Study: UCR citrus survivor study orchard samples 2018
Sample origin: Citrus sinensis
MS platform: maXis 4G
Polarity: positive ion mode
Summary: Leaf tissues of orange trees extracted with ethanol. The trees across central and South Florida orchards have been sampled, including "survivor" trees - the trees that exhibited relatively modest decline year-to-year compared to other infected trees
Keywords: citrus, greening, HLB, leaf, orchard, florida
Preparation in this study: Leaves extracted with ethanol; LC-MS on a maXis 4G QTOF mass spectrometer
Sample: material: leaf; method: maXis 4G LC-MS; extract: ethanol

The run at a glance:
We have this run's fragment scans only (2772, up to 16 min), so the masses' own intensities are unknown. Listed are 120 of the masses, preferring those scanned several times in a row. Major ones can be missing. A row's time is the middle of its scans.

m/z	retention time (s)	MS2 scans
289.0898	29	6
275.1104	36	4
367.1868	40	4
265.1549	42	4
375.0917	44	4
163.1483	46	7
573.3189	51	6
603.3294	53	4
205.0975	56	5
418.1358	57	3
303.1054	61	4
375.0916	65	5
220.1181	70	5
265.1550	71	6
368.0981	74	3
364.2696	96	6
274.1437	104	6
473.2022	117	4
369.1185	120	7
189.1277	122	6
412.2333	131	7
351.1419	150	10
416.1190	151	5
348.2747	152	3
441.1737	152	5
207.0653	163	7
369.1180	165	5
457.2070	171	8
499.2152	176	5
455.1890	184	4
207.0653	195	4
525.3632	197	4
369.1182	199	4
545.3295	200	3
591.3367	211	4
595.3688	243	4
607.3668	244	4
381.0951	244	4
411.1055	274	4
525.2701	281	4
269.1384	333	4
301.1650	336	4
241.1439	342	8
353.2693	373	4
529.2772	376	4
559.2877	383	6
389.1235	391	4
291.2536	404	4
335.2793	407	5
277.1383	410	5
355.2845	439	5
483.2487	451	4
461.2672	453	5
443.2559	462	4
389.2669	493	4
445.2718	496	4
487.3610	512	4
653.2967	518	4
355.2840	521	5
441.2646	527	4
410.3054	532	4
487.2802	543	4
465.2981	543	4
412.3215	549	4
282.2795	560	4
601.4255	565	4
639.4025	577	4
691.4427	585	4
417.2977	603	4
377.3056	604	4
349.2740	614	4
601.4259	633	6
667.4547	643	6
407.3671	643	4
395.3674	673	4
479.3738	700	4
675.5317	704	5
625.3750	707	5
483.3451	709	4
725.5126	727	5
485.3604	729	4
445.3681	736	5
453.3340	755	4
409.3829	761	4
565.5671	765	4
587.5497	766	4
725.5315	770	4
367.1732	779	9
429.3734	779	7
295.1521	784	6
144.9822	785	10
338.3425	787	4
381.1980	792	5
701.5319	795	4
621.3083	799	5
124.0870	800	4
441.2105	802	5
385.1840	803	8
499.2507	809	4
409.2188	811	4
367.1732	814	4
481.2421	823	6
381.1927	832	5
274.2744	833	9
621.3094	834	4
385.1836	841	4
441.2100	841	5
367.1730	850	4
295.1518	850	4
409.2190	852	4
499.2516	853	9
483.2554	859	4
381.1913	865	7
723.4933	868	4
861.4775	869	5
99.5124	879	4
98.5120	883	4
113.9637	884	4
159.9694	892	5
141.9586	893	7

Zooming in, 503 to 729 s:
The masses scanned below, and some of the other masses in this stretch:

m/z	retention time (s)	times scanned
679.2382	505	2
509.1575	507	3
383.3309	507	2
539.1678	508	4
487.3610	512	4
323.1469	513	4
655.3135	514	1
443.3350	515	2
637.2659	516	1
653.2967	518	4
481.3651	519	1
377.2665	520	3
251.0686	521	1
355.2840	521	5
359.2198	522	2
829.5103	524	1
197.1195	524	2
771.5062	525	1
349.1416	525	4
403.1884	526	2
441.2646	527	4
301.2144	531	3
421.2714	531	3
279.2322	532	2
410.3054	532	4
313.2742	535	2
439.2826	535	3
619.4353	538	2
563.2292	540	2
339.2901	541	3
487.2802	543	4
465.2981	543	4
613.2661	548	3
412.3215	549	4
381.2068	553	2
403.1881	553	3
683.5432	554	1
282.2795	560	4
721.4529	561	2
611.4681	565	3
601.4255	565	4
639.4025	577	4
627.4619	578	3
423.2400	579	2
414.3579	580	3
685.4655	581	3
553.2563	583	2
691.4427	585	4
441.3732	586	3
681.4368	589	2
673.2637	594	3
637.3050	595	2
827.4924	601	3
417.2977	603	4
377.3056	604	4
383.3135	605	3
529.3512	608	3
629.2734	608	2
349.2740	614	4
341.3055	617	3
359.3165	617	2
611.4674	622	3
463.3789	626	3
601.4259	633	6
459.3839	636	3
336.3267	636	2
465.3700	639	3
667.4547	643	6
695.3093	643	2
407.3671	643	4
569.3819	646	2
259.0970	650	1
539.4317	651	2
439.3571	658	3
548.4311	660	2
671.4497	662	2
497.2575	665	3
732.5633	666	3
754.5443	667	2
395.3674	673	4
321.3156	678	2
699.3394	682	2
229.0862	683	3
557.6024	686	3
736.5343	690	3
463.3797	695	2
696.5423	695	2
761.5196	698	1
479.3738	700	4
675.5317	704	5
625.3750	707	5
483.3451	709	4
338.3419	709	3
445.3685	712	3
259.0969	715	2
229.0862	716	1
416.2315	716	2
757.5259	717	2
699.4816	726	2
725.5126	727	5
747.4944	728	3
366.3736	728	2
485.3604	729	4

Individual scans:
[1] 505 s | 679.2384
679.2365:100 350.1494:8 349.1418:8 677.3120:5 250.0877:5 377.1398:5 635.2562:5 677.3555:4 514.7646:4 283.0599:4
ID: Ion formula probably C35H36N4NaO9+. Another ion of the same compound would help confirm this. (p = 0.82).
Peak formulas, by exact mass:
679.2365 C35H36N4NaO9+ precursor
377.1398 C24H17N4O+
350.1494 C20H20N3O3+

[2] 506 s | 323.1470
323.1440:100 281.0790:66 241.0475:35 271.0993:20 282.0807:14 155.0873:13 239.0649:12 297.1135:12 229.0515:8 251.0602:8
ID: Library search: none. No confident formula.

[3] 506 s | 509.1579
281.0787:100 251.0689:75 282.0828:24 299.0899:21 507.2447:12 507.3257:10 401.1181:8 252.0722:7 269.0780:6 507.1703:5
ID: Ion formula probably C26H30KO8+. This scan alone may not settle the call.

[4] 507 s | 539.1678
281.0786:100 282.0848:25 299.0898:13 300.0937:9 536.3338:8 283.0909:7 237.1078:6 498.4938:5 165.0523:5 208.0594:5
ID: Ion formula probably C30H28NaO8+. (p = 0.85).
Peak formulas, by exact mass:
299.0898 C15H16NaO5+
281.0786 C15H14NaO4+
165.0523 C7H10NaO3+

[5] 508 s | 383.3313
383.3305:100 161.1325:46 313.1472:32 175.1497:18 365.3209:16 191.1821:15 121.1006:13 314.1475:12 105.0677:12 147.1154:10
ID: Composition C27H43O+; not identified further.

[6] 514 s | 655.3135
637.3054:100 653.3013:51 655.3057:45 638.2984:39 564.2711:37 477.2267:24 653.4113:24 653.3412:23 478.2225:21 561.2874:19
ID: Ion formula probably C37H43N4O7+. This scan alone may not settle the call.

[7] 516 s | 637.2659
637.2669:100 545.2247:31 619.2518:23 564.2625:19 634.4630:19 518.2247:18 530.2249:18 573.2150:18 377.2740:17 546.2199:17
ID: Ion formula probably C36H37N4O7+. This scan alone may not settle the call.

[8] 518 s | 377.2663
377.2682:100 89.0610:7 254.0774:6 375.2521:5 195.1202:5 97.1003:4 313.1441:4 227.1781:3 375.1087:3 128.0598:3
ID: Composition C21H38NaO4+; not identified further. Another ion of the same compound would help confirm this.

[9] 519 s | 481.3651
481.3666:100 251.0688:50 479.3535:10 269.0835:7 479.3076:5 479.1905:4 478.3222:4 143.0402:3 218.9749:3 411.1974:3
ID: Ion formula probably C30H50NaO3+. Another ion of the same compound would help confirm this.

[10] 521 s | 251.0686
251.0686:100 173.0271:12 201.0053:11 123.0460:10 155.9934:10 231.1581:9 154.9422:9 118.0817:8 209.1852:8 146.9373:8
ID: Ion formula probably C14H12NaO3+. This scan alone may not settle the call.

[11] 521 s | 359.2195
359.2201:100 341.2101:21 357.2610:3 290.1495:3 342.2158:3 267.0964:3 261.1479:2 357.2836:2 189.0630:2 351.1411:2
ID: Ion C20H32NaO4+, likely [M+Na]+ of C20H32O4; structure open.

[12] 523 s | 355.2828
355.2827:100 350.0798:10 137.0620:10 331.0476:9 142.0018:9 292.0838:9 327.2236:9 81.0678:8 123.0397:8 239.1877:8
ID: Ion formula probably C21H39O4+. This scan alone may not settle the call.

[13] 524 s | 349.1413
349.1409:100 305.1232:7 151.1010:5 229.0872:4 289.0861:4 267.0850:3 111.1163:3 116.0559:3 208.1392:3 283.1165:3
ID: Composition C20H22NaO4+; not identified further. Another ion of the same compound would help confirm this.

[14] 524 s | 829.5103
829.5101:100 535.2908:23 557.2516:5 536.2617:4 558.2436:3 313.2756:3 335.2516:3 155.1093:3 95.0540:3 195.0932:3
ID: Ion formula probably C45H74NaO12+. This scan alone may not settle the call. (p = 0.79).
Peak formulas, by exact mass:
829.5101 C45H74NaO12+ precursor
558.2436 C28H39NaO10+•
536.2617 C28H40O10+•
535.2908 C29H43O9+

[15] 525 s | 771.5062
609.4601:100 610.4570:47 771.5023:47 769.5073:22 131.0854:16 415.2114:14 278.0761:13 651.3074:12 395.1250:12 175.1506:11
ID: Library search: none. No confident formula. Fragments with one fitting formula: 131.0854 C10H11+.

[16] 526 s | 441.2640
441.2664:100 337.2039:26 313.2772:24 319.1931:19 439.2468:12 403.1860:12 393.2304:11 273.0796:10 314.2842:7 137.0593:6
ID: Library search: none. No confident formula.

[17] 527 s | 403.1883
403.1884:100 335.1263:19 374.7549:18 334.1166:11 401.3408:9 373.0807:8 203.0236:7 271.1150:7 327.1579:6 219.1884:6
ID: Ion formula probably C24H28NaO4+.

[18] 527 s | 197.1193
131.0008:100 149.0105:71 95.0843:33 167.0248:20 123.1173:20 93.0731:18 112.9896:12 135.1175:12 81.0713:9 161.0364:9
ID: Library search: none. No confident formula. Fragments with one fitting formula: 123.1173 C9H15+.

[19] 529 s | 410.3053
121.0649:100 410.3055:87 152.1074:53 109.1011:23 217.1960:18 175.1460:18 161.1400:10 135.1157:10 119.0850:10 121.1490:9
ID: Ion C27H40NO2+, likely [M+H]+ of C27H39NO2; structure open. (p = 0.80).
Peak formulas, by exact mass:
410.3055 C27H40NO2+ precursor
152.1074 C9H14NO+
121.0649 C8H9O+
119.0850 C9H11+
109.1011 C8H13+
Possible structures for C27H39NO2 [M+H]+ (probability):
COc1ccc(CN(CCC2(Cc3ccccc3)CCOC(C)(C)C2)C(C)C)cc1 9%
CCCN(CCC(c1ccccc1)C1CCOC(C)(C)C1)Cc1ccc(OC)cc1 4%
not listed 87%

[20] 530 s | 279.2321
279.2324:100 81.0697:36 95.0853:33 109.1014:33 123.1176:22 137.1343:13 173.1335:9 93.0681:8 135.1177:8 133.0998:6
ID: Ion C18H31O2+, likely [M+H]+ of C18H30O2; structure open. This scan alone may not settle the call. (p = 0.72).
Peak formulas, by exact mass:
279.2324 C18H31O2+ precursor
135.1177 C10H15+
123.1176 C9H15+
109.1014 C8H13+
95.0853 C7H11+
81.0697 C6H9+

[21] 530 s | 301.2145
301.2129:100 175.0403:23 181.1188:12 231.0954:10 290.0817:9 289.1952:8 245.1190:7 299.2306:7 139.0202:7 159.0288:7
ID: Appears at about the same time as scan 20, and the two masses fit one molecule, C18H30O2, as [M+H]+ there and [M+Na]+ here. That would make the ion C18H30NaO2+.

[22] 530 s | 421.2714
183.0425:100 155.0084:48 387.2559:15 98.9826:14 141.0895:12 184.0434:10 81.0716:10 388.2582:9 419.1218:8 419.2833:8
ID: Ion formula probably C21H42O6P+. This scan alone may not settle the call. (p = 0.78).
Peak formulas, by exact mass:
183.0425 C5H12O5P+
Possible structures for C21H41O6P [M+H]+ (probability):
CCCCCCCCCCCCCCCC(=O)OC=CCOP(=O)(O)OCC 15%
CCCCCCCC=CCCCCCCCCC1OCC(COP(=O)(O)O)O1 9%
CPA(18:0/0:0), CCCCCCCCCCCCCCCCCC(=O)OCC1COP(=O)(O)O1 8%
CCCCCCCCC=CCCCCCCCC1OCC(COP(=O)(O)O)O1 5%
not listed 63%

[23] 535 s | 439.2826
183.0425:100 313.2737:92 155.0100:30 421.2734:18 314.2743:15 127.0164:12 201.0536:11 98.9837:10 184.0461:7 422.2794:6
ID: [M+H]+ of C21H43O7P; a weak lead is CCCCCCCCCCCCCCCC(=O)OCC(O)COP(=O)(O)OCC or something close to it. (p = 0.67). Class: Glycerophospholipids. This scan alone may not settle the call.
Peak formulas, by exact mass:
313.2737 C19H37O3+
183.0425 C5H12O5P+
155.0100 C3H8O5P+
98.9837 H4O4P+

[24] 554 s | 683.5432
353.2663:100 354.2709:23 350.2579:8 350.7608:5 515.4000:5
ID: Composition C38H76NaO8+; not identified further. (p = 0.99).
Peak formulas, by exact mass:
353.2663 C19H38NaO4+

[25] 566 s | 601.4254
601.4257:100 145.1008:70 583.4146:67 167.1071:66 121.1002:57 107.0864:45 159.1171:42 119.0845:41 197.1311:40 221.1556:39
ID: Composition C40H57O4+; not identified further. (p = 1.00). Class: Prenol lipids.
Peak formulas, by exact mass:
601.4257 C40H57O4+ precursor
583.4146 C40H55O3+
167.1071 C10H15O2+
159.1171 C12H15+
145.1008 C11H13+
121.1002 C9H13+
119.0845 C9H11+
107.0864 C8H11+

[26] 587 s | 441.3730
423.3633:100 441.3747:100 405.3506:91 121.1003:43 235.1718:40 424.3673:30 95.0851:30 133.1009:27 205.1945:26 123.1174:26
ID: Ion C30H49O2+, likely [M+H]+ of C30H48O2; structure open. (p = 0.94).
Peak formulas, by exact mass:
441.3747 C30H49O2+ precursor
423.3633 C30H47O+
405.3506 C30H45+
205.1945 C15H25+
133.1009 C10H13+
123.1174 C9H15+
121.1003 C9H13+
95.0851 C7H11+

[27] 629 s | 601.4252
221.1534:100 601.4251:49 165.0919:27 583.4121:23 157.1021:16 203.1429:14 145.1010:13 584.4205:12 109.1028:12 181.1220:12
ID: Composition C40H57O4+; not identified further. (p = 0.97). Class: Prenol lipids.
Peak formulas, by exact mass:
601.4251 C40H57O4+ precursor
584.4205 C40H56O3+•
583.4121 C40H55O3+
221.1534 C14H21O2+
203.1429 C14H19O+
181.1220 C11H17O2+
157.1021 C12H13+
145.1010 C11H13+

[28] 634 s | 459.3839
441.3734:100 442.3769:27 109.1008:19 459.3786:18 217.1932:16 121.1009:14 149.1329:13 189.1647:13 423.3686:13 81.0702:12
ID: Composition C30H51O3+; not identified further. (p = 1.00). Class: Prenol lipids.
Peak formulas, by exact mass:
459.3786 C30H51O3+ precursor
441.3734 C30H49O2+
189.1647 C14H21+
149.1329 C11H17+
121.1009 C9H13+
109.1008 C8H13+
81.0702 C6H9+

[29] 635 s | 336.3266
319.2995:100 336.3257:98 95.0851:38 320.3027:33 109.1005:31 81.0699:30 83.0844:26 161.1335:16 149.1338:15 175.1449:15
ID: Composition C22H42NO+; not identified further. (p = 0.99).
Peak formulas, by exact mass:
336.3257 C22H42NO+ precursor
319.2995 C22H39O+
109.1005 C8H13+
95.0851 C7H11+
81.0699 C6H9+

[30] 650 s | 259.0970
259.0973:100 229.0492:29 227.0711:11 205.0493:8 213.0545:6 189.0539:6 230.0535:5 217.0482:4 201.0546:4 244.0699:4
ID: Ion C15H15O4+, likely [M+H]+ of C15H14O4; structure open. (p = 0.91). Class: Coumarins and derivatives.
Peak formulas, by exact mass:
259.0973 C15H15O4+ precursor
229.0492 C13H9O4+
227.0711 C14H11O3+
213.0545 C13H9O3+
205.0493 C11H9O4+
201.0546 C12H9O3+
189.0539 C11H9O3+
Possible structures for C15H14O4 [M+H]+ (probability):
Xanthoxyletin, COc1c2c(cc3oc(=O)ccc13)OC(C)(C)C=C2 24%
5-Methoxyseselin, COc1cc2c(c3oc(=O)ccc13)C=CC(C)(C)O2 7%
not listed 69%

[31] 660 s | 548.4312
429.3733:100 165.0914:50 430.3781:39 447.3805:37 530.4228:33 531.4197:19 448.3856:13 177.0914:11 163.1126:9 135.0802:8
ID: Composition C33H58NO5+; not identified further. (p = 0.93).
Peak formulas, by exact mass:
429.3733 C29H49O2+
177.0914 C11H13O2+
165.0914 C10H13O2+
163.1126 C11H15O+
135.0802 C9H11O+

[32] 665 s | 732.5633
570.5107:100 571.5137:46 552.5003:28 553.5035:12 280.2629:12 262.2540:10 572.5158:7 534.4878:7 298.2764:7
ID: Ion C40H78NO10+, likely [M+H]+ of C40H77NO10; structure open. (p = 0.97).
Peak formulas, by exact mass:
570.5107 C34H68NO5+
552.5003 C34H66NO4+
534.4878 C34H64NO3+
280.2629 C18H34NO+

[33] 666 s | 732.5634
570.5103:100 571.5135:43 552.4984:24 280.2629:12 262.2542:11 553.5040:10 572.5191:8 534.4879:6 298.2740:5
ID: Ion C40H78NO10+, likely [M+H]+ of C40H77NO10; structure open. (p = 0.96).
Peak formulas, by exact mass:
570.5103 C34H68NO5+
552.4984 C34H66NO4+
534.4879 C34H64NO3+
298.2740 C18H36NO2+
280.2629 C18H34NO+

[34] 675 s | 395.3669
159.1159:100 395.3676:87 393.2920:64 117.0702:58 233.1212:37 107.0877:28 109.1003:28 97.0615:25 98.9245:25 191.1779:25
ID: Ion formula probably C29H47+. This scan alone may not settle the call. Some main peaks are unassigned, so the spectrum may be mixed.

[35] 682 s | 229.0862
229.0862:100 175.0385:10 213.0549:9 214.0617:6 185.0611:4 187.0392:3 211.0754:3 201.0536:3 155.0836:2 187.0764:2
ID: Ion C14H13O3+, likely [M+H]+ of C14H12O3; structure open. (p = 0.96).
Peak formulas, by exact mass:
229.0862 C14H13O3+ precursor
214.0617 C13H10O3+•
213.0549 C13H9O3+
211.0754 C14H11O2+
201.0536 C12H9O3+
187.0392 C11H7O3+
175.0385 C10H7O3+
Possible structures for C14H12O3 [M+H]+ (probability):
Seselin, CC1(C)C=Cc2c(ccc3ccc(=O)oc23)O1 19%
Xanthyletin, CC1(C)C=Cc2cc3ccc(=O)oc3cc2O1 11%
not listed 70%

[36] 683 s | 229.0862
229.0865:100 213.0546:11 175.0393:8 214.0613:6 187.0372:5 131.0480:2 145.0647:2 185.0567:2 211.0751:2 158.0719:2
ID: Ion C14H13O3+, likely [M+H]+ of C14H12O3; structure open. (p = 0.96).
Peak formulas, by exact mass:
229.0865 C14H13O3+ precursor
213.0546 C13H9O3+
211.0751 C14H11O2+
175.0393 C10H7O3+
158.0719 C11H10O+•
145.0647 C10H9O+
Possible structures for C14H12O3 [M+H]+ (probability):
Seselin, CC1(C)C=Cc2c(ccc3ccc(=O)oc23)O1 19%
Xanthyletin, CC1(C)C=Cc2cc3ccc(=O)oc3cc2O1 11%
not listed 70%

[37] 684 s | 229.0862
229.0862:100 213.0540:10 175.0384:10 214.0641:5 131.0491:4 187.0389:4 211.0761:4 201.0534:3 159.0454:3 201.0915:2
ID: Ion C14H13O3+, likely [M+H]+ of C14H12O3; structure open. (p = 0.95).
Peak formulas, by exact mass:
229.0862 C14H13O3+ precursor
213.0540 C13H9O3+
211.0761 C14H11O2+
201.0915 C13H13O2+
187.0389 C11H7O3+
175.0384 C10H7O3+
131.0491 C9H7O+
Possible structures for C14H12O3 [M+H]+ (probability):
Seselin, CC1(C)C=Cc2c(ccc3ccc(=O)oc23)O1 19%
Xanthyletin, CC1(C)C=Cc2cc3ccc(=O)oc3cc2O1 11%
not listed 70%

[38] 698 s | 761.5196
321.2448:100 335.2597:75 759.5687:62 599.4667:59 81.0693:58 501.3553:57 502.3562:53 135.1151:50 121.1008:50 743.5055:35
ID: Ion formula probably C44H73O10+.

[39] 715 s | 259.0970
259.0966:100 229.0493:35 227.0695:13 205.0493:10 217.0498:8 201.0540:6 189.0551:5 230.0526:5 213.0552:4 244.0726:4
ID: Composition C15H15O4+; not identified further. (p = 1.00). Class: Coumarins and derivatives.
Peak formulas, by exact mass:
259.0966 C15H15O4+ precursor
244.0726 C14H12O4+•
229.0493 C13H9O4+
227.0695 C14H11O3+
217.0498 C12H9O4+
213.0552 C13H9O3+
205.0493 C11H9O4+
201.0540 C12H9O3+
189.0551 C11H9O3+

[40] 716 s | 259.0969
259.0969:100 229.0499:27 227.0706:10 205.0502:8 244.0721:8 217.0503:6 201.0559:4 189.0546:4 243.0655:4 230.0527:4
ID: Ion C15H15O4+, likely [M+H]+ of C15H14O4; structure open. (p = 0.90). Class: Coumarins and derivatives.
Peak formulas, by exact mass:
259.0969 C15H15O4+ precursor
244.0721 C14H12O4+•
243.0655 C14H11O4+
229.0499 C13H9O4+
227.0706 C14H11O3+
217.0503 C12H9O4+
205.0502 C11H9O4+
189.0546 C11H9O3+
Possible structures for C15H14O4 [M+H]+ (probability):
Xanthoxyletin, COc1c2c(cc3oc(=O)ccc13)OC(C)(C)C=C2 24%
5-Methoxyseselin, COc1cc2c(c3oc(=O)ccc13)C=CC(C)(C)O2 7%
not listed 69%

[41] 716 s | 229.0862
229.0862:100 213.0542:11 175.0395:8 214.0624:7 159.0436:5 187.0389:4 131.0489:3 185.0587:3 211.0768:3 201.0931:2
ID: Ion C14H13O3+, likely [M+H]+ of C14H12O3; structure open. (p = 0.94).
Peak formulas, by exact mass:
229.0862 C14H13O3+ precursor
214.0624 C13H10O3+•
213.0542 C13H9O3+
187.0389 C11H7O3+
185.0587 C12H9O2+
175.0395 C10H7O3+
159.0436 C10H7O2+
131.0489 C9H7O+
Possible structures for C14H12O3 [M+H]+ (probability):
Seselin, CC1(C)C=Cc2c(ccc3ccc(=O)oc23)O1 19%
Xanthyletin, CC1(C)C=Cc2cc3ccc(=O)oc3cc2O1 11%
not listed 70%

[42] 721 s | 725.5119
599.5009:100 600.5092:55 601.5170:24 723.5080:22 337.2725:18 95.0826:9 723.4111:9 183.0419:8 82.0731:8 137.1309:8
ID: Ion C41H74O8P+, likely [M+H]+ of C41H73O8P; structure open. (p = 0.98). Class: Glycerophospholipids.
Peak formulas, by exact mass:
601.5170 C39H69O4+
600.5092 C39H68O4+•
599.5009 C39H67O4+
337.2725 C21H37O3+
183.0419 C5H12O5P+
Possible structures for C41H73O8P [M+H]+ (probability):
CCCCCC=CCC=CCCCCCCCC(=O)OCC(COP(=O)(O)OCC)OC(=O)CCCCCCCC=CCC=CCCCCC 20%
CCC=CCC=CCC=CCCCCCCCC(=O)OC(COC(=O)CCCCCCCC=CCCCCCCCC)COP(=O)(O)OCC 6%
CCCCC=CCCCCCCCC(=O)OCC(COP(=O)(O)OCC)OC(=O)CCCCCCCCC=CCC=CCC=CCCCCC 3%
not listed 71%

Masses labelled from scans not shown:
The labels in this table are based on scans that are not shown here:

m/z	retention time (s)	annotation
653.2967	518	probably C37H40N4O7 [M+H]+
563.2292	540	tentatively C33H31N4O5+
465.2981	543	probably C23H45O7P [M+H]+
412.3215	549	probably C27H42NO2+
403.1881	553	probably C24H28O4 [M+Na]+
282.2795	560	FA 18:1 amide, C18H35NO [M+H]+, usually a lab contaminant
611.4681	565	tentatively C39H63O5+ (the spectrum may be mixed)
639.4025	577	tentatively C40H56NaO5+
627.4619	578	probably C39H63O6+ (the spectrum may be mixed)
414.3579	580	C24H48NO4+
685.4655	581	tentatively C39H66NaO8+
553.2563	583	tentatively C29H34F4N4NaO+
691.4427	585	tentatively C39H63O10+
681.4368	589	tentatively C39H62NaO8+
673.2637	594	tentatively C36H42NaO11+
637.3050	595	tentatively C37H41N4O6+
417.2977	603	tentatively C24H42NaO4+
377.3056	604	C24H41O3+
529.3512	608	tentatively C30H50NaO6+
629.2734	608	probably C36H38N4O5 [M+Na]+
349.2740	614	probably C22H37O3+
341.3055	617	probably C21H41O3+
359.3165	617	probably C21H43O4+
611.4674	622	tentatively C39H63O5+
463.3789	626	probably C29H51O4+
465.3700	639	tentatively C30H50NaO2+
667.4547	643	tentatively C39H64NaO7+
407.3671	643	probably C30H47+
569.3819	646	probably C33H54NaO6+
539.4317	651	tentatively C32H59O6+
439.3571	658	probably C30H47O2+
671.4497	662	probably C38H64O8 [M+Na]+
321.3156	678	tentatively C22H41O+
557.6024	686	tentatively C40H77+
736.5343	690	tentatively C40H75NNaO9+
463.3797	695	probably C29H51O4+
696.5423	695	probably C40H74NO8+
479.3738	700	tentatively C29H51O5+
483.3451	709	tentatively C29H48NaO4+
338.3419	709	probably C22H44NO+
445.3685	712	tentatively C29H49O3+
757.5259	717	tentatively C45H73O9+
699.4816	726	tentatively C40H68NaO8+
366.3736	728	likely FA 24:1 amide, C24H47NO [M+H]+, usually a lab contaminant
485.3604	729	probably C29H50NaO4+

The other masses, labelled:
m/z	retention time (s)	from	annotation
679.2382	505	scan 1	tentatively C35H36N4NaO9+
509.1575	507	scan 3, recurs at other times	tentatively C26H30KO8+ (perhaps background, or a peak's tail)
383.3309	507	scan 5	probably C27H43O+
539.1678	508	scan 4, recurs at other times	tentatively C30H28NaO8+ (perhaps background, or a peak's tail)
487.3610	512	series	probably an ethoxylated polymer, in a series with steps of C2H4O
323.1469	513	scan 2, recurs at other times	unassigned (perhaps background, or a peak's tail)
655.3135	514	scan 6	tentatively C37H43N4O7+
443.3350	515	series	probably an ethoxylated polymer, in a series with steps of C2H4O
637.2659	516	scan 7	tentatively C36H37N4O7+
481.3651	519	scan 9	tentatively C30H50NaO3+
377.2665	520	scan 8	probably C21H38NaO4+
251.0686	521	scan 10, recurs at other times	tentatively C14H12NaO3+ (perhaps background, or a peak's tail)
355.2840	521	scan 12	tentatively C21H39O4+, in a PEG-type series, so probably a contaminant
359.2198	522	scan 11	probably C20H32O4 [M+Na]+
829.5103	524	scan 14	tentatively C45H74NaO12+
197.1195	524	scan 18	unassigned
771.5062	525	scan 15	unassigned
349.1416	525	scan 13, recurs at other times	probably C20H22NaO4+ (perhaps background, or a peak's tail)
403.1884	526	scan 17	tentatively C24H28NaO4+
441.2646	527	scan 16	unassigned
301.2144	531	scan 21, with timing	probably [M+Na]+ of the molecule that gives 279.2322 (C18H30O2)
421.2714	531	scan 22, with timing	probably [M+H-H2O]+ of the molecule that gives 439.2826 (tentatively CCCCCCCCCCCCCCCC(=O)OCC(O)COP(=O)(O)OCC or an isomer)
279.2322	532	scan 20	probably C18H30O2 [M+H]+
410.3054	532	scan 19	probably C27H39NO2 [M+H]+
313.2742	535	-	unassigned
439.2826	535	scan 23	tentatively CCCCCCCCCCCCCCCC(=O)OCC(O)COP(=O)(O)OCC or an isomer, C21H43O7P [M+H]+
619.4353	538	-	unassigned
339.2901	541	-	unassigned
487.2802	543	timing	probably [M+Na]+ of the molecule that gives 465.2981 (C23H45O7P)
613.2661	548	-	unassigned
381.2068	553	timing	probably [M+H]+ of the molecule that gives 403.1881 (C24H28O4)
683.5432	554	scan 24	C38H76NaO8+
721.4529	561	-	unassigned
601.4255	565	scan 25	C40H57O4+
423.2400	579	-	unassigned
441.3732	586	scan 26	probably C30H48O2 [M+H]+
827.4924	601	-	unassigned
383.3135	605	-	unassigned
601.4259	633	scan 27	C40H57O4+
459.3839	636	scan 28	C30H51O3+
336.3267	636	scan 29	C22H42NO+
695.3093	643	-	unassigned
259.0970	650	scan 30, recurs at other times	probably C15H14O4 [M+H]+ (perhaps background, or a peak's tail)
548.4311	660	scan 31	C33H58NO5+
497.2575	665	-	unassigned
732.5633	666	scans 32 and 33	probably C40H77NO10 [M+H]+
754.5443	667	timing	probably [M+Na]+ of the molecule that gives 732.5633 (C40H77NO10)
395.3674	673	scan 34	tentatively C29H47+ (the spectrum may be mixed)
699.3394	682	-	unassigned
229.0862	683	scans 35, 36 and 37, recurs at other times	probably C14H12O3 [M+H]+ (perhaps background, or a peak's tail)
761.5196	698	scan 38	tentatively C44H73O10+
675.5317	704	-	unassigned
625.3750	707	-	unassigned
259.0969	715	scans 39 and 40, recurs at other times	probably C15H14O4 [M+H]+ (perhaps background, or a peak's tail)
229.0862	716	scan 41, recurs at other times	probably C14H12O3 [M+H]+ (perhaps background, or a peak's tail)
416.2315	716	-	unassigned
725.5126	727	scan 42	probably C41H73O8P [M+H]+
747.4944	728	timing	probably [M+Na]+ of the molecule that gives 725.5126 (C41H73O8P)

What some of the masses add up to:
- At 532 s, 2 masses probably come from one molecule, C18H30O2: 279.2322 [M+H]+ and 301.2144 [M+Na]+.
- At 535 s, 2 masses probably come from one molecule, tentatively CCCCCCCCCCCCCCCC(=O)OCC(O)COP(=O)(O)OCC or an isomer (C21H43O7P): 439.2826 [M+H]+ and 421.2714 [M+H-H2O]+.
- At 543 s, 2 masses probably come from one molecule, C23H45O7P: 465.2981 [M+H]+ and 487.2802 [M+Na]+.
- At 553 s, 2 masses probably come from one molecule, C24H28O4: 403.1881 [M+Na]+ and 381.2068 [M+H]+.
- At 666 s, 2 masses probably come from one molecule, C40H77NO10: 732.5633 [M+H]+ and 754.5443 [M+Na]+.
- At 727 s, 2 masses probably come from one molecule, C41H73O8P: 725.5126 [M+H]+ and 747.4944 [M+Na]+.